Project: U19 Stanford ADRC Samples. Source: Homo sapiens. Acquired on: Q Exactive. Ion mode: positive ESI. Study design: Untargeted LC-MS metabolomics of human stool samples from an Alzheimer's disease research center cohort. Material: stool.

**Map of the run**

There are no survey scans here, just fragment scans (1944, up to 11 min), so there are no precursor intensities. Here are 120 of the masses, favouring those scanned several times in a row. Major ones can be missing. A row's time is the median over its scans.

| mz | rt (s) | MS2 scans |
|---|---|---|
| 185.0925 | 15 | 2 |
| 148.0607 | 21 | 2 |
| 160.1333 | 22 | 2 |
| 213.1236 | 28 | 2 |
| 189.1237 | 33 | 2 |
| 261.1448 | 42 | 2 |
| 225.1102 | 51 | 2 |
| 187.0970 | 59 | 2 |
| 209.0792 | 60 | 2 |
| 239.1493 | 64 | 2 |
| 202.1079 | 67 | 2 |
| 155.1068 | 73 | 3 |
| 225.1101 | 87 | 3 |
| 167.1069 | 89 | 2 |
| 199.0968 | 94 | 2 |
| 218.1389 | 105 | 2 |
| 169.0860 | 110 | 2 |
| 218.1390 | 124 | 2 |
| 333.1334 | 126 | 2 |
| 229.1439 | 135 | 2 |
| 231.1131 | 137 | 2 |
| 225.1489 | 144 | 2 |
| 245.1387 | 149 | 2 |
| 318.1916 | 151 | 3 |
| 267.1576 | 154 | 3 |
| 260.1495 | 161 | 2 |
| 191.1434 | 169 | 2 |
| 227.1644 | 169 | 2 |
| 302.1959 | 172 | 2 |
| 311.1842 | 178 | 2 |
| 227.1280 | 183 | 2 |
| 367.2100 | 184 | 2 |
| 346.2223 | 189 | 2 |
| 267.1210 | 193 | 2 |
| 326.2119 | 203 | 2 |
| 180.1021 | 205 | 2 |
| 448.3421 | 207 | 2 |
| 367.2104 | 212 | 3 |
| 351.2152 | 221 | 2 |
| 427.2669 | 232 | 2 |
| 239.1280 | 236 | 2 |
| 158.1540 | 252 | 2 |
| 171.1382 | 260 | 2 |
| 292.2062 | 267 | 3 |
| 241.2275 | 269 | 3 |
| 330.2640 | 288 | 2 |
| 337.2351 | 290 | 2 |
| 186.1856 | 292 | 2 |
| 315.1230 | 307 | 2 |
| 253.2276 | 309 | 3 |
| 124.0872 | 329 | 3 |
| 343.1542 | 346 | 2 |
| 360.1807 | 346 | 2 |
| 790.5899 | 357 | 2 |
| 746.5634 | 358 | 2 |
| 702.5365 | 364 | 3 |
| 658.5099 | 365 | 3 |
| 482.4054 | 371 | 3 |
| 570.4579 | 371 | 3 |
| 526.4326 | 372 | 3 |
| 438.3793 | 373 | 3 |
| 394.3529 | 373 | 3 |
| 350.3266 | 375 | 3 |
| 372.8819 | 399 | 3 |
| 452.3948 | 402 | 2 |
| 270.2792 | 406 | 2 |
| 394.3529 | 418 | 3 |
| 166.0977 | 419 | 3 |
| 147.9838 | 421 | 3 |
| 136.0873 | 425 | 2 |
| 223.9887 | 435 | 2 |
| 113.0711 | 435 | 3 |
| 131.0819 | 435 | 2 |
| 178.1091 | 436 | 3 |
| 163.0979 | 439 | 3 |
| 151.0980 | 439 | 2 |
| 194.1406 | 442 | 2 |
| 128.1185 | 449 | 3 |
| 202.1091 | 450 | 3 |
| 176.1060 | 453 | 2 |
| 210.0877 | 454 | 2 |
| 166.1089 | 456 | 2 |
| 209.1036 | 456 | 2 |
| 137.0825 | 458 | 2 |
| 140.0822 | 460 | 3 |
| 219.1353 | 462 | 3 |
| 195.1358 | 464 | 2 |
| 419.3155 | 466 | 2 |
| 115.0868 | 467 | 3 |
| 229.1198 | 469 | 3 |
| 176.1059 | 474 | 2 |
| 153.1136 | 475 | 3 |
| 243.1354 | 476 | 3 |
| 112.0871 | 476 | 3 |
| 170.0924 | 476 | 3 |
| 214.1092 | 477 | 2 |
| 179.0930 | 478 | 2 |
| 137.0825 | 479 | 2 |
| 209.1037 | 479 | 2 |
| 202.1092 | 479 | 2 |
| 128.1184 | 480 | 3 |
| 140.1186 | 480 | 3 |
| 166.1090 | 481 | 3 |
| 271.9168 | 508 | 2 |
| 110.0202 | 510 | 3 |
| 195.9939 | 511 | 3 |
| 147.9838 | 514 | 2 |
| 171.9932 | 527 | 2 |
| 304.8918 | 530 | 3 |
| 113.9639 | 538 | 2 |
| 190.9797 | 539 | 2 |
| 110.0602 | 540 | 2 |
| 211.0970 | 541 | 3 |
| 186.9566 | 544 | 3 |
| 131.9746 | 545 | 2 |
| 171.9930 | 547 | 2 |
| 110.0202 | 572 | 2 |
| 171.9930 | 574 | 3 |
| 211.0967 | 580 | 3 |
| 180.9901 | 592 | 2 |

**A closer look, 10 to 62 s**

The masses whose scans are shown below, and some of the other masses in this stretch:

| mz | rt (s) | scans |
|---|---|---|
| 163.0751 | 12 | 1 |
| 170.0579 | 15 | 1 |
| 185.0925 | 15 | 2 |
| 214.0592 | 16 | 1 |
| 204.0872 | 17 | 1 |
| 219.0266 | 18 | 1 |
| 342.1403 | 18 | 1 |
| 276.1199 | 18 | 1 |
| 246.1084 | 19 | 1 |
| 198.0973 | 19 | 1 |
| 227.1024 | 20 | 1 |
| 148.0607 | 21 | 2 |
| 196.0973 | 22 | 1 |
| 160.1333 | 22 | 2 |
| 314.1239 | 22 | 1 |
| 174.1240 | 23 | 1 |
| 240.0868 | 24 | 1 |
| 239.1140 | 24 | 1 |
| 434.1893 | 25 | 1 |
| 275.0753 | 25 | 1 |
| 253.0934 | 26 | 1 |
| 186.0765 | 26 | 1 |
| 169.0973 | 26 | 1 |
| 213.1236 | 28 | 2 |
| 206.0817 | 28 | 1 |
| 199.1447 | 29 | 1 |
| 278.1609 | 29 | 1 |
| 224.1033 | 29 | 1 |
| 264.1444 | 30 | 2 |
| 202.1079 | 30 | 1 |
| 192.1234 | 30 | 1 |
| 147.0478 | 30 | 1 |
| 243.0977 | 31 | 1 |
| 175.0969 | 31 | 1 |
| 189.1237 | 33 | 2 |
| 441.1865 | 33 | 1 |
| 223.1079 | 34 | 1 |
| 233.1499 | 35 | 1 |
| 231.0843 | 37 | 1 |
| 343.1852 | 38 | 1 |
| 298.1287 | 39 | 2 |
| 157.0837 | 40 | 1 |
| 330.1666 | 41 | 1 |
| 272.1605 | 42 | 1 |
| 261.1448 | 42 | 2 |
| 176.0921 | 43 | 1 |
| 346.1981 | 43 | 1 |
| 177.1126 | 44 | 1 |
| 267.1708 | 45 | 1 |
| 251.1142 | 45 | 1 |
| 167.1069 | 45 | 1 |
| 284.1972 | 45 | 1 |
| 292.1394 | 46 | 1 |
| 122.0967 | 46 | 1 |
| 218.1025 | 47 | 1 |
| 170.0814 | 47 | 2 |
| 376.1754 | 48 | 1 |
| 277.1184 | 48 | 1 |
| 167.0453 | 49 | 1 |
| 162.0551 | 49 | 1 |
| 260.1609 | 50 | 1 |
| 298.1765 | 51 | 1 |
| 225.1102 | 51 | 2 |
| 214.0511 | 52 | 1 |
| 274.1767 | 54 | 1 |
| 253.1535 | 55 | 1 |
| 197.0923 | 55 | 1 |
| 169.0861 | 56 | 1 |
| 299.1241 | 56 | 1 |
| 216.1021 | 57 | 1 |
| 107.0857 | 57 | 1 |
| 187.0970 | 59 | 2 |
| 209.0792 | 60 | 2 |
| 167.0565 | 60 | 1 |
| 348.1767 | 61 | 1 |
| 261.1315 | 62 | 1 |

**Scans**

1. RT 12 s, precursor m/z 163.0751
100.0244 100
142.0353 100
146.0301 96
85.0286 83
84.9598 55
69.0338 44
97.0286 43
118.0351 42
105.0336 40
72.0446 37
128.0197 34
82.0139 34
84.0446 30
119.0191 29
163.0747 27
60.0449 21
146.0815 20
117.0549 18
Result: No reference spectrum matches. No confident formula. Losses from the precursor: C6H6 to 85.0286. Fragments with one fitting formula: 97.0286 C5H5O2+, 85.0286 C4H5O2+, 69.0338 C4H5O+.

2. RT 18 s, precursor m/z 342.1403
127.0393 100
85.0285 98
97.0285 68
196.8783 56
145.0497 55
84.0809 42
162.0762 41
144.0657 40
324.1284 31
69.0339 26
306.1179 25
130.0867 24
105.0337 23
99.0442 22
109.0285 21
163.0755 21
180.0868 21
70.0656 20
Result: Ion formula C12H24NO10+; adduct and structure open. Estimated probability 1.00.
Peak formulas, by exact mass:
69.0339 C4H5O+
85.0285 C4H5O2+
97.0285 C5H5O2+
99.0442 C5H7O2+
105.0337 C7H5O+
109.0285 C6H5O2+
127.0393 C6H7O3+
145.0497 C6H9O4+
162.0762 C6H12NO4+
163.0755 C10H11O2+
180.0868 C6H14NO5+
306.1179 C12H20NO8+
324.1284 C12H22NO9+

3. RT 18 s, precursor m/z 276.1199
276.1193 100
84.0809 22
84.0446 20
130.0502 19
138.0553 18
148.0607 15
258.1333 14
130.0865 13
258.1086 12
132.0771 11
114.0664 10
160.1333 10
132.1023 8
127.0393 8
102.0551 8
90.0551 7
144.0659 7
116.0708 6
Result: Ion formula C10H18N3O6+; adduct and structure open. Estimated probability 0.95.
Peak formulas, by exact mass:
84.0446 C4H6NO+
84.0809 C5H10N+
90.0551 C3H8NO2+
102.0551 C4H8NO2+
114.0664 C4H8N3O+
116.0708 C5H10NO2+
127.0393 C6H7O3+
130.0502 C5H8NO3+
130.0865 C6H12NO2+
132.0771 C4H10N3O2+
132.1023 C6H14NO2+
138.0553 C7H8NO2+
144.0659 C6H10NO3+
148.0607 C5H10NO4+
160.1333 C8H18NO2+
258.1086 C10H16N3O5+
276.1193 precursor

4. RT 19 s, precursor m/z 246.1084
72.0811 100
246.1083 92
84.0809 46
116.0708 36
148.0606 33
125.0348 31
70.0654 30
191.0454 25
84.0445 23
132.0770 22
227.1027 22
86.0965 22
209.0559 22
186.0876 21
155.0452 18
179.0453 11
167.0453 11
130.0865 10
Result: Ion formula C9H16N3O5+; adduct and structure open. Estimated probability 0.96.
Peak formulas, by exact mass:
70.0654 C4H8N+
72.0811 C4H10N+
84.0445 C4H6NO+
84.0809 C5H10N+
86.0965 C5H12N+
116.0708 C5H10NO2+
125.0348 C5H5N2O2+
130.0865 C6H12NO2+
132.0770 C4H10N3O2+
148.0606 C5H10NO4+
155.0452 C6H7N2O3+
167.0453 C7H7N2O3+
179.0453 C8H7N2O3+
186.0876 C7H12N3O3+
246.1083 precursor

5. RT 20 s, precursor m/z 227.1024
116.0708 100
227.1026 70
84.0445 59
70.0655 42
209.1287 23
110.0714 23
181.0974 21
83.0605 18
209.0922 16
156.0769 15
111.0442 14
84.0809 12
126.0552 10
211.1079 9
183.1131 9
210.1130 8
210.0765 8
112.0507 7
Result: Ion formula C10H15N2O4+; adduct and structure open. Estimated probability 1.00.
Peak formulas, by exact mass:
70.0655 C4H8N+
83.0605 C4H7N2+
84.0445 C4H6NO+
84.0809 C5H10N+
111.0442 C6H7O2+
116.0708 C5H10NO2+
126.0552 C6H8NO2+
181.0974 C9H13N2O2+
183.1131 C9H15N2O2+
209.0922 C10H13N2O3+
210.0765 C10H12NO4+
227.1026 precursor

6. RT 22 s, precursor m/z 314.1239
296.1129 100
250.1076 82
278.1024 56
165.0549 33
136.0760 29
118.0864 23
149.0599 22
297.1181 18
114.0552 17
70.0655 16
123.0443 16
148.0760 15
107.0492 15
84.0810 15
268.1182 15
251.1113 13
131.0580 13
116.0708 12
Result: C14H20NO7+; most likely C14H19NO7 as [M+H]+. No structure assigned. Estimated probability 0.97.
Peak formulas, by exact mass:
70.0655 C4H8N+
84.0810 C5H10N+
107.0492 C7H7O+
114.0552 C5H8NO2+
116.0708 C5H10NO2+
118.0864 C5H12NO2+
123.0443 C7H7O2+
136.0760 C8H10NO+
148.0760 C9H10NO+
149.0599 C9H9O2+
165.0549 C9H9O3+
250.1076 C13H16NO4+
268.1182 C13H18NO5+
278.1024 C14H16NO5+
296.1129 C14H18NO6+
Possible structures for C14H19NO7 [M+H]+ (probability):
13% O=C(O)C(Cc1ccc(O)cc1)NCC1(O)OCC(O)C1O (in silico)
6% O=C(O)C(Cc1ccc(O)cc1)NCC(=O)C(O)C(O)CO (in silico)
81% not listed

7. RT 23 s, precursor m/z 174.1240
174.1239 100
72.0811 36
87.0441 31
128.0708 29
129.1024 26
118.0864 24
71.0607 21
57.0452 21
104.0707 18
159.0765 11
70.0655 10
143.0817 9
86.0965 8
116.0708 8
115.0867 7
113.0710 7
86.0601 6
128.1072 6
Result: C7H16N3O2+; most likely C7H15N3O2 as [M+H]+. No structure assigned. Estimated probability 0.81.
Peak formulas, by exact mass:
57.0452 C2H5N2+
70.0655 C4H8N+
71.0607 C3H7N2+
72.0811 C4H10N+
86.0601 C4H8NO+
86.0965 C5H12N+
87.0441 C4H7O2+
104.0707 C4H10NO2+
113.0710 C5H9N2O+
115.0867 C5H11N2O+
116.0708 C5H10NO2+
118.0864 C5H12NO2+
128.0708 C6H10NO2+
129.1024 C6H13N2O+
143.0817 C6H11N2O2+
174.1239 precursor
Possible structures for C7H15N3O2 [M+H]+ (probability):
5% CN=C(N)NC(C(=O)O)C(C)C (in silico)
4% CN=C(NC)NCCCC(=O)O (in silico)
4% NIO, CC(=N)NCCCC(N)C(=O)O
87% not listed

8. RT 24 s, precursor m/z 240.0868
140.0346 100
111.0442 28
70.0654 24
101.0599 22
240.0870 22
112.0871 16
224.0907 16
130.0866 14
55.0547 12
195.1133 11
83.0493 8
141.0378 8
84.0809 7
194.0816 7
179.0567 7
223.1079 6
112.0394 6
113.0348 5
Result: C11H14NO5+; most likely C11H13NO5 as [M+H]+. No structure assigned. Estimated probability 0.91.
Peak formulas, by exact mass:
55.0547 C4H7+
70.0654 C4H8N+
83.0493 C5H7O+
84.0809 C5H10N+
101.0599 C5H9O2+
111.0442 C6H7O2+
112.0394 C5H6NO2+
140.0346 C6H6NO3+
194.0816 C10H12NO3+
240.0870 precursor

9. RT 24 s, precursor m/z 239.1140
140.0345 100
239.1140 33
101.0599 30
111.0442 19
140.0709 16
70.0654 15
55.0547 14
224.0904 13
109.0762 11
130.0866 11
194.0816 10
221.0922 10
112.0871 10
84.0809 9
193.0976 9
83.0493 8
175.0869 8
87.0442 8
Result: Ion formula probably C10H15N4O3+. Estimated probability 0.88.
Peak formulas, by exact mass:
55.0547 C4H7+
70.0654 C4H8N+
83.0493 C5H7O+
84.0809 C5H10N+
87.0442 C4H7O2+
101.0599 C5H9O2+
109.0762 C6H9N2+
111.0442 C6H7O2+
112.0871 C5H10N3+
130.0866 C6H12NO2+
140.0345 C6H6NO3+
140.0709 C7H10NO2+
224.0904 C9H12N4O3+•
239.1140 precursor

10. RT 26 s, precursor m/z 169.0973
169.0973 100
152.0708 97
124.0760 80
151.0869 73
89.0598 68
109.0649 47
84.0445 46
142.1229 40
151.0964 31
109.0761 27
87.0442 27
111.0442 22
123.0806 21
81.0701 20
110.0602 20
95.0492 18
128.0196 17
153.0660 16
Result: Ion formula C8H13N2O2+; adduct and structure open. Estimated probability 1.00.
Peak formulas, by exact mass:
81.0701 C6H9+
84.0445 C4H6NO+
87.0442 C4H7O2+
95.0492 C6H7O+
109.0649 C7H9O+
109.0761 C6H9N2+
110.0602 C6H8NO+
111.0442 C6H7O2+
124.0760 C7H10NO+
151.0869 C8H11N2O+
152.0708 C8H10NO2+
153.0660 C7H9N2O2+
169.0973 precursor

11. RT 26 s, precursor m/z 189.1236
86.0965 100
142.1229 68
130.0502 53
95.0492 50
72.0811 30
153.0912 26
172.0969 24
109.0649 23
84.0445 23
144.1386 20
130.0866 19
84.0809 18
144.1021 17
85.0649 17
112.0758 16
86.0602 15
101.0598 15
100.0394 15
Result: C8H17N2O3+; most likely C8H16N2O3 as [M+H]+. No structure assigned. Estimated probability 0.90.
Peak formulas, by exact mass:
72.0811 C4H10N+
84.0445 C4H6NO+
84.0809 C5H10N+
85.0649 C5H9O+
86.0602 C4H8NO+
86.0965 C5H12N+
95.0492 C6H7O+
100.0394 C4H6NO2+
101.0598 C5H9O2+
109.0649 C7H9O+
112.0758 C6H10NO+
130.0502 C5H8NO3+
130.0866 C6H12NO2+
144.1021 C7H14NO2+
172.0969 C8H14NO3+

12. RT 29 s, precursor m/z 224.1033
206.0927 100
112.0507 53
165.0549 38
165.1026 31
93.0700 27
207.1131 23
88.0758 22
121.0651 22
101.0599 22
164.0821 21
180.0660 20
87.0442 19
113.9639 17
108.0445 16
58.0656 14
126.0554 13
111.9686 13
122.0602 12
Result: C10H14N3O3+; most likely C10H13N3O3 as [M+H]+. No structure assigned. Estimated probability 0.80.
Peak formulas, by exact mass:
58.0656 C3H8N+
87.0442 C4H7O2+
88.0758 C4H10NO+
93.0700 C7H9+
101.0599 C5H9O2+
108.0445 C6H6NO+
112.0507 C4H6N3O+
121.0651 C8H9O+
122.0602 C7H8NO+
126.0554 C6H8NO2+
164.0821 C8H10N3O+
165.0549 C9H9O3+
165.1026 C9H13N2O+
180.0660 C9H10NO3+
206.0927 C10H12N3O2+

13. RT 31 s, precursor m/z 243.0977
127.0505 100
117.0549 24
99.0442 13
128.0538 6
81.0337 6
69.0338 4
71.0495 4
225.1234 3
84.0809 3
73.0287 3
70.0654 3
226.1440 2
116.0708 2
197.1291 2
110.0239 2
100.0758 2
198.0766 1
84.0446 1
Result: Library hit: Thymidine; C10H14N2O5; [M+H]+; Cc1cn(C2CC(O)C(CO)O2)c(=O)[nH]c1=O.
Peak formulas, by exact mass:
69.0338 C4H5O+
71.0495 C4H7O+
73.0287 C3H5O2+
81.0337 C5H5O+
84.0446 C4H6NO+
99.0442 C5H7O2+
110.0239 C5H4NO2+
117.0549 C5H9O3+ (*C1CC(O)C(CO)O1)
127.0505 C5H7N2O2+ (*n1cc(C)c(=O)[nH]c1=O)

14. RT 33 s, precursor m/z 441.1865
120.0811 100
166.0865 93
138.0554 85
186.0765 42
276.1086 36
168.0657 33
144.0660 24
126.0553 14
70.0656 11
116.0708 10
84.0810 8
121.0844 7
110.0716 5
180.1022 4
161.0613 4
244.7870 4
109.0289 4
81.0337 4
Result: C20H29N2O9+; most likely C20H28N2O9 as [M+H]+. No structure assigned. Estimated probability 0.98.
Peak formulas, by exact mass:
70.0656 C4H8N+
84.0810 C5H10N+
109.0289 C6H5O2+
116.0708 C5H10NO2+
120.0811 C8H10N+
126.0553 C6H8NO2+
138.0554 C7H8NO2+
144.0660 C6H10NO3+
166.0865 C9H12NO2+
168.0657 C8H10NO3+
180.1022 C10H14NO2+
186.0765 C8H12NO4+
276.1086 C11H18NO7+

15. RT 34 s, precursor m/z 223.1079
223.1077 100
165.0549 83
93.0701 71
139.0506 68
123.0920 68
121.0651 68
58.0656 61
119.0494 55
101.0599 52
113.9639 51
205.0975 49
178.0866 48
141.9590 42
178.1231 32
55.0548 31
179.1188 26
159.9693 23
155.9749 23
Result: C11H15N2O3+; most likely C11H14N2O3 as [M+H]+. No structure assigned. Estimated probability 0.82.
Peak formulas, by exact mass:
55.0548 C4H7+
58.0656 C3H8N+
93.0701 C7H9+
101.0599 C5H9O2+
119.0494 C8H7O+
121.0651 C8H9O+
123.0920 C7H11N2+
139.0506 C6H7N2O2+
165.0549 C9H9O3+
178.0866 C10H12NO2+
179.1188 C10H15N2O+
205.0975 C11H13N2O2+
223.1077 precursor

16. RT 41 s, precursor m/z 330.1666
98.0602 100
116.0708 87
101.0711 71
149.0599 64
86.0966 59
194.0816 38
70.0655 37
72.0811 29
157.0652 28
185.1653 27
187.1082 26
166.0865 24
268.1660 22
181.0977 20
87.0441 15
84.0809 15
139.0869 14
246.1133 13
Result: Ion formula probably C14H24N3O6+. Estimated probability 0.56.
Peak formulas, by exact mass:
70.0655 C4H8N+
72.0811 C4H10N+
84.0809 C5H10N+
86.0966 C5H12N+
87.0441 C4H7O2+
98.0602 C5H8NO+
101.0711 C4H9N2O+
116.0708 C5H10NO2+
139.0869 C7H11N2O+
149.0599 C9H9O2+
157.0652 C11H9O+
166.0865 C9H12NO2+
181.0977 C9H13N2O2+
185.1653 C10H21N2O+
187.1082 C8H15N2O3+
194.0816 C10H12NO3+
268.1660 C13H22N3O3+

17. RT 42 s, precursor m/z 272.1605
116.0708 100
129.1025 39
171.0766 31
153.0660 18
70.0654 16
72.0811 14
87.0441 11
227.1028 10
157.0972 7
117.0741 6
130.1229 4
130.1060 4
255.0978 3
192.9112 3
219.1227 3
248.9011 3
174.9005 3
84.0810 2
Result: C12H22N3O4+; most likely C12H21N3O4 as [M+H]+. No structure assigned. Estimated probability 0.98. Class: Carboxylic acids and derivatives.
Peak formulas, by exact mass:
70.0654 C4H8N+
72.0811 C4H10N+
87.0441 C4H7O2+
116.0708 C5H10NO2+
129.1025 C6H13N2O+
153.0660 C7H9N2O2+
157.0972 C7H13N2O2+
171.0766 C7H11N2O3+
227.1028 C10H15N2O4+
Possible structures for C12H21N3O4 [M+H]+ (probability):
13% Gly-Val-Pro, CC(C)C(NC(=O)CN)C(=O)N1CCCC1C(=O)O
4% CCC(C)C(NC(N)=O)C(=O)N1CCCC1C(=O)O (in silico)
83% not listed

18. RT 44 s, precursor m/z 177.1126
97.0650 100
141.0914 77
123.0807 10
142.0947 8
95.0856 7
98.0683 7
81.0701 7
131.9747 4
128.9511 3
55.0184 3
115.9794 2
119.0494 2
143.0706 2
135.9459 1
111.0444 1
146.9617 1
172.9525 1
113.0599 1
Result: Ion formula C8H17O4+; adduct and structure open. Estimated probability 1.00.
Peak formulas, by exact mass:
81.0701 C6H9+
95.0856 C7H11+
97.0650 C6H9O+
123.0807 C8H11O+
141.0914 C8H13O2+

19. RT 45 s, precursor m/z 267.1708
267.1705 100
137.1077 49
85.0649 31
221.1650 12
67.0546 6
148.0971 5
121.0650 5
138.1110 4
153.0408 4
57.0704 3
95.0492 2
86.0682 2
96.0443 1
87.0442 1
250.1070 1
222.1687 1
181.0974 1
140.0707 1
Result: Ion formula C14H23N2O3+; adduct and structure open. Estimated probability 0.98.
Peak formulas, by exact mass:
57.0704 C4H9+
67.0546 C5H7+
85.0649 C5H9O+
95.0492 C6H7O+
121.0650 C8H9O+
137.1077 C8H13N2+
148.0971 C6H14NO3+
221.1650 C13H21N2O+
267.1705 precursor

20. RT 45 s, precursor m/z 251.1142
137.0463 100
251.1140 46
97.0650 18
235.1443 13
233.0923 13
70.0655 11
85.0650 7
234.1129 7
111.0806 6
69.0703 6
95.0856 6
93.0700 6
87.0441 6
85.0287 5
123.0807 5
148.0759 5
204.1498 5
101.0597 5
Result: C11H15N4O3+; most likely C11H14N4O3 as [M+H]+. No structure assigned. This scan alone may not settle the call. Estimated probability 0.75.
Peak formulas, by exact mass:
69.0703 C5H9+
70.0655 C4H8N+
85.0287 C4H5O2+
85.0650 C5H9O+
87.0441 C4H7O2+
93.0700 C7H9+
95.0856 C7H11+
97.0650 C6H9O+
101.0597 C5H9O2+
111.0806 C7H11O+
123.0807 C8H11O+
137.0463 C5H5N4O+
148.0759 C9H10NO+
251.1140 precursor

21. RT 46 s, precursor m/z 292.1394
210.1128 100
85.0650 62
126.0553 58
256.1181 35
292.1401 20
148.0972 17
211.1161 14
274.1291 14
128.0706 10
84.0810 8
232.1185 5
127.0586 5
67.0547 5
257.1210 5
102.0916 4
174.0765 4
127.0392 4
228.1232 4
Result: C12H22NO7+; most likely C12H21NO7 as [M+H]+. No structure assigned. Estimated probability 0.93.
Peak formulas, by exact mass:
67.0547 C5H7+
84.0810 C5H10N+
85.0650 C5H9O+
102.0916 C5H12NO+
126.0553 C6H8NO2+
128.0706 C6H10NO2+
148.0972 C6H14NO3+
210.1128 C11H16NO3+
232.1185 C10H18NO5+
256.1181 C12H18NO5+
274.1291 C12H20NO6+
292.1401 precursor

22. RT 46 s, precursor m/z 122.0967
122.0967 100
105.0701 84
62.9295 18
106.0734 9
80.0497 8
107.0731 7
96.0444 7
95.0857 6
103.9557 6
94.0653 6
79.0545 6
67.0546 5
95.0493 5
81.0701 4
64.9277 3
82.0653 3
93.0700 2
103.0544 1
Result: Ion formula C8H12N+; adduct and structure open. Estimated probability 1.00.
Peak formulas, by exact mass:
67.0546 C5H7+
79.0545 C6H7+
80.0497 C5H6N+
81.0701 C6H9+
94.0653 C6H8N+
95.0857 C7H11+
105.0701 C8H9+
122.0967 precursor

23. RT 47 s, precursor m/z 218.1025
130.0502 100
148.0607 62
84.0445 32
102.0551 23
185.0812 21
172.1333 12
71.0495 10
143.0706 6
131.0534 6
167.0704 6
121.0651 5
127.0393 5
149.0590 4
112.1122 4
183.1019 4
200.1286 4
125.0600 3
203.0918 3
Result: C9H16NO5+; most likely C9H15NO5 as [M+H]+. No structure assigned. Estimated probability 0.95.
Peak formulas, by exact mass:
71.0495 C4H7O+
84.0445 C4H6NO+
102.0551 C4H8NO2+
112.1122 C7H14N+
121.0651 C8H9O+
127.0393 C6H7O3+
130.0502 C5H8NO3+
143.0706 C7H11O3+
148.0607 C5H10NO4+
Possible structures for C9H15NO5 [M+H]+ (probability):
42% 2-(butanoylamino)pentanedioic acid, CCCC(=O)NC(CCC(=O)O)C(=O)O
58% not listed

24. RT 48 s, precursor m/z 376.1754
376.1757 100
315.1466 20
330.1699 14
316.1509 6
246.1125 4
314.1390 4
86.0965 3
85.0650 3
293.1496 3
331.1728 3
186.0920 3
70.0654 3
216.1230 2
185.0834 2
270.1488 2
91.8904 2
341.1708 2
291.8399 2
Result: Ion formula probably C20H26NO6+. Estimated probability 0.84.
Peak formulas, by exact mass:
70.0654 C4H8N+
85.0650 C5H9O+
86.0965 C5H12N+
185.0834 C12H11NO+•
186.0920 C12H12NO+
216.1230 C10H18NO4+
246.1125 C14H16NO3+
270.1488 C17H20NO2+
314.1390 C18H20NO4+
315.1466 C18H21NO4+•
330.1699 C19H24NO4+
376.1757 precursor
Possible structures for C20H25NO6 [M+H]+ (probability):
14% N-{[(4-butyl-2-oxo-2H-chromen-7-yl)oxy]acetyl}-valine, CCCCc1cc(=O)oc2cc(OCC(=O)NC(C(=O)O)C(C)C)ccc12
12% CCCc1cc(=O)oc2c(C)c(OCC(=O)NC(C(=O)O)C(C)C)ccc12
7% CCCc1cc(=O)oc2c(C)c(OCC(=O)NC(CCC)C(=O)O)ccc12
7% CCc1cc(=O)oc2c(C)c(OCC(=O)NC(C(=O)O)C(C)CC)ccc12
4% N-{[(2-oxo-4-propyl-2H-chromen-7-yl)oxy]acetyl}-leucine, CCCc1cc(=O)oc2cc(OCC(=O)NC(CC(C)C)C(=O)O)ccc12
56% not listed

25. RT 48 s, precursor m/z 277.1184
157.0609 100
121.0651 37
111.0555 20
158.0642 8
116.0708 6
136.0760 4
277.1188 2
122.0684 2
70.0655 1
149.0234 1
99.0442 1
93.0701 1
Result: Ion formula probably C14H17N2O4+. Estimated probability 0.58.
Peak formulas, by exact mass:
111.0555 C5H7N2O+
116.0708 C5H10NO2+
121.0651 C8H9O+
136.0760 C8H10NO+
157.0609 C6H9N2O3+
277.1188 precursor

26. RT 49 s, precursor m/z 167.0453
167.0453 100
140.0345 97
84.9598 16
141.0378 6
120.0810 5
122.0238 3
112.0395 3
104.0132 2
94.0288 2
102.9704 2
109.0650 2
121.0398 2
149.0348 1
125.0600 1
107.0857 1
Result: C7H7N2O3+; most likely C7H6N2O3 as [M+H]+. No structure assigned. Estimated probability 0.98.
Peak formulas, by exact mass:
140.0345 C6H6NO3+
167.0453 precursor
Possible structures for C7H6N2O3 [M+H]+ (probability):
12% 6-carbamoylpyridine-2-carboxylic acid, NC(=O)c1cccc(C(=O)O)n1
8% 2-carbamoylpyridine-4-carboxylic acid, NC(=O)c1cc(C(=O)O)ccn1
80% not listed

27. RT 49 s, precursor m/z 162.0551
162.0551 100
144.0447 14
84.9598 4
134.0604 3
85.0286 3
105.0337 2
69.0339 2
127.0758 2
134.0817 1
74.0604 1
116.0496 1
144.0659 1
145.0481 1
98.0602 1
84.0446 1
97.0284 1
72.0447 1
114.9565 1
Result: C9H8NO2+; most likely C9H7NO2 as [M+H]+. No structure assigned. Estimated probability 0.96.
Peak formulas, by exact mass:
69.0339 C4H5O+
85.0286 C4H5O2+
97.0284 C5H5O2+
105.0337 C7H5O+
116.0496 C8H6N+
134.0604 C8H8NO+
144.0447 C9H6NO+
162.0551 precursor
Possible structures for C9H7NO2 [M+H]+ (probability):
10% Quinoline-4,8-diol, Oc1ccnc2c(O)cccc12
7% 3-iminoindene-2,5-diol, N=C1C(O)=Cc2ccc(O)cc21
6% 2,8-Quinolinediol, O=c1ccc2cccc(O)c2[nH]1
77% not listed

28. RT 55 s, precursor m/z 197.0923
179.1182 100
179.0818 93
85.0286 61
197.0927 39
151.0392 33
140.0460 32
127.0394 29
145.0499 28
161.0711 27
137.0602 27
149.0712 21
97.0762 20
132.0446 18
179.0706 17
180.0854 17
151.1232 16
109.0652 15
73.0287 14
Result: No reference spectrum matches. No confident formula. Losses from the precursor: H2O to 179.0818, 2 H2O to 161.0711. Fragments with one fitting formula: 140.0460 C5H6N3O2+, 137.0602 C8H9O2+, 127.0394 C6H7O3+, 109.0652 C7H9O+, 97.0762 C5H9N2+, 85.0286 C4H5O2+, 73.0287 C3H5O2+.

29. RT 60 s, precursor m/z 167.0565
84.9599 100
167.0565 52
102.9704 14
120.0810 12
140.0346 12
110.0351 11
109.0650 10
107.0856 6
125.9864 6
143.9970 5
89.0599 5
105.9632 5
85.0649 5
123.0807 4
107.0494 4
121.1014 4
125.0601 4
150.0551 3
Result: Ion formula probably C6H7N4O2+. Some main peaks are unassigned, so the spectrum may be mixed.

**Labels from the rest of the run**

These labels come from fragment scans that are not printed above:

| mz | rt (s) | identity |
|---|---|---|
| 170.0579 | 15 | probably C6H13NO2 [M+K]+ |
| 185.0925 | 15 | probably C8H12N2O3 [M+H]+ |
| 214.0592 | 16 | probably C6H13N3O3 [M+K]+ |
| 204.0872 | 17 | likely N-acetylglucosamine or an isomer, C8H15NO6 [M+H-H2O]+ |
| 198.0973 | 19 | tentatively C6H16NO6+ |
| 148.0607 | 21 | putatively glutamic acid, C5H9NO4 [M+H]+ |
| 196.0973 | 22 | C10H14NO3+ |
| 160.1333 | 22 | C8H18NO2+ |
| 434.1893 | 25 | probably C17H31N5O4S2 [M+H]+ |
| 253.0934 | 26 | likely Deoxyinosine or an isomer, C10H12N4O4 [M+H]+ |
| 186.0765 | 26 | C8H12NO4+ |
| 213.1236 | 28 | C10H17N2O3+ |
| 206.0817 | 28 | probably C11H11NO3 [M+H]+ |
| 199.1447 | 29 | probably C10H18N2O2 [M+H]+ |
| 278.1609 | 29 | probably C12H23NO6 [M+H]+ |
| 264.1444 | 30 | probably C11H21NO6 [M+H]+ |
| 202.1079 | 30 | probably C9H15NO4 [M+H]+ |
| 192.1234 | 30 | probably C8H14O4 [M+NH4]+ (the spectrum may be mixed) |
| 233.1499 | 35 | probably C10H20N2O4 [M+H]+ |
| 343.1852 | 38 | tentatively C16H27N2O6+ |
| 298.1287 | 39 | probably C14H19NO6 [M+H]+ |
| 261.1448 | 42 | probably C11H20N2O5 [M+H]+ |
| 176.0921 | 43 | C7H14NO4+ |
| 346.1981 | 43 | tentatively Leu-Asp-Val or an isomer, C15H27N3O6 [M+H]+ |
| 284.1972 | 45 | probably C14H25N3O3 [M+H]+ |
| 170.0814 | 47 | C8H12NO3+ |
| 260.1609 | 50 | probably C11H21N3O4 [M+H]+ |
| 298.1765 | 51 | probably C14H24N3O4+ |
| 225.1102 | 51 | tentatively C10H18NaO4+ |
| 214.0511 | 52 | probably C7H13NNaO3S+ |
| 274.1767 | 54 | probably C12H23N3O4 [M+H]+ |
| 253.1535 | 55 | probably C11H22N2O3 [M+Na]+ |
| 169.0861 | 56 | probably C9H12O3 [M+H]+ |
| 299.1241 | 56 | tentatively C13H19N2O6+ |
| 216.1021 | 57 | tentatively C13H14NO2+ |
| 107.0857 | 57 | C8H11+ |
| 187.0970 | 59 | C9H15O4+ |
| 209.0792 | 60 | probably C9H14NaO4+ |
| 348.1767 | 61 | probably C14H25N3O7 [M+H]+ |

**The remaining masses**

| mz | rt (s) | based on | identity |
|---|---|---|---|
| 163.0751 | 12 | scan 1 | not assigned |
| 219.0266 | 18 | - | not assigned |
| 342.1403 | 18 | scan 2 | C12H24NO10+ |
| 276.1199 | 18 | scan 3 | C10H18N3O6+ |
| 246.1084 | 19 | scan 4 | C9H16N3O5+ |
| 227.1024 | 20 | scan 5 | C10H15N2O4+ |
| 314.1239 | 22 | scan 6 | probably C14H19NO7 [M+H]+ |
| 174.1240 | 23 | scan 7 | probably C7H15N3O2 [M+H]+ |
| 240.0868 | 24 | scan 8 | probably C11H13NO5 [M+H]+ |
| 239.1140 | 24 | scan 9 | tentatively C10H15N4O3+ |
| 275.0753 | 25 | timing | probably [M+Na]+ of the molecule that gives 253.0934 (likely Deoxyinosine or an isomer) |
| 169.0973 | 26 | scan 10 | C8H13N2O2+ |
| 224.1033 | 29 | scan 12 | probably C10H13N3O3 [M+H]+ |
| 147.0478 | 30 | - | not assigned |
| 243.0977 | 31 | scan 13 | putatively Thymidine, C10H14N2O5 [M+H]+ |
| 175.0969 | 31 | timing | probably [M+H]+ of the molecule that gives 192.1234 (C8H14O4) |
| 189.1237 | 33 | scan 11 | probably C8H16N2O3 [M+H]+ |
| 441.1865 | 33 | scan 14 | probably C20H28N2O9 [M+H]+ |
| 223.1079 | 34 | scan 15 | probably C11H14N2O3 [M+H]+ |
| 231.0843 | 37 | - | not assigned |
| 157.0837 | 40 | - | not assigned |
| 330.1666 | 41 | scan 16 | tentatively C14H24N3O6+ |
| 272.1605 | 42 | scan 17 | probably C12H21N3O4 [M+H]+ |
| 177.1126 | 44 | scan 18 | C8H17O4+ |
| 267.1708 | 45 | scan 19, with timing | probably [M+H-NH3]+ of the molecule that gives 284.1972 (C14H25N3O3) |
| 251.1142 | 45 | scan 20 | probably C11H14N4O3 [M+H]+ |
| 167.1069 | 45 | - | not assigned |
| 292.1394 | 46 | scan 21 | probably C12H21NO7 [M+H]+ |
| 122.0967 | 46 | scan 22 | C8H12N+ |
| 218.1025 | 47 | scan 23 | probably C9H15NO5 [M+H]+ |
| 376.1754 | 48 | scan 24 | tentatively C20H26NO6+ |
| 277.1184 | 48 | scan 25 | tentatively C14H17N2O4+ |
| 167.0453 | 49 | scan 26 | probably C7H6N2O3 [M+H]+ |
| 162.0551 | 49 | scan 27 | probably C9H7NO2 [M+H]+ |
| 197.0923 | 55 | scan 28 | not assigned |
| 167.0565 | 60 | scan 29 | tentatively C6H7N4O2+ (the spectrum may be mixed) |
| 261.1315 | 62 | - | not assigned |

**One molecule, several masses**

- At 26 s, 2 masses probably come from one molecule, likely Deoxyinosine or an isomer (C10H12N4O4): 253.0934 [M+H]+ and 275.0753 [M+Na]+.
- At 30 s, 2 masses probably come from one molecule, C8H14O4: 192.1234 [M+NH4]+ and 175.0969 [M+H]+.
- At 45 s, 2 masses probably come from one molecule, C14H25N3O3: 284.1972 [M+H]+ and 267.1708 [M+H-NH3]+.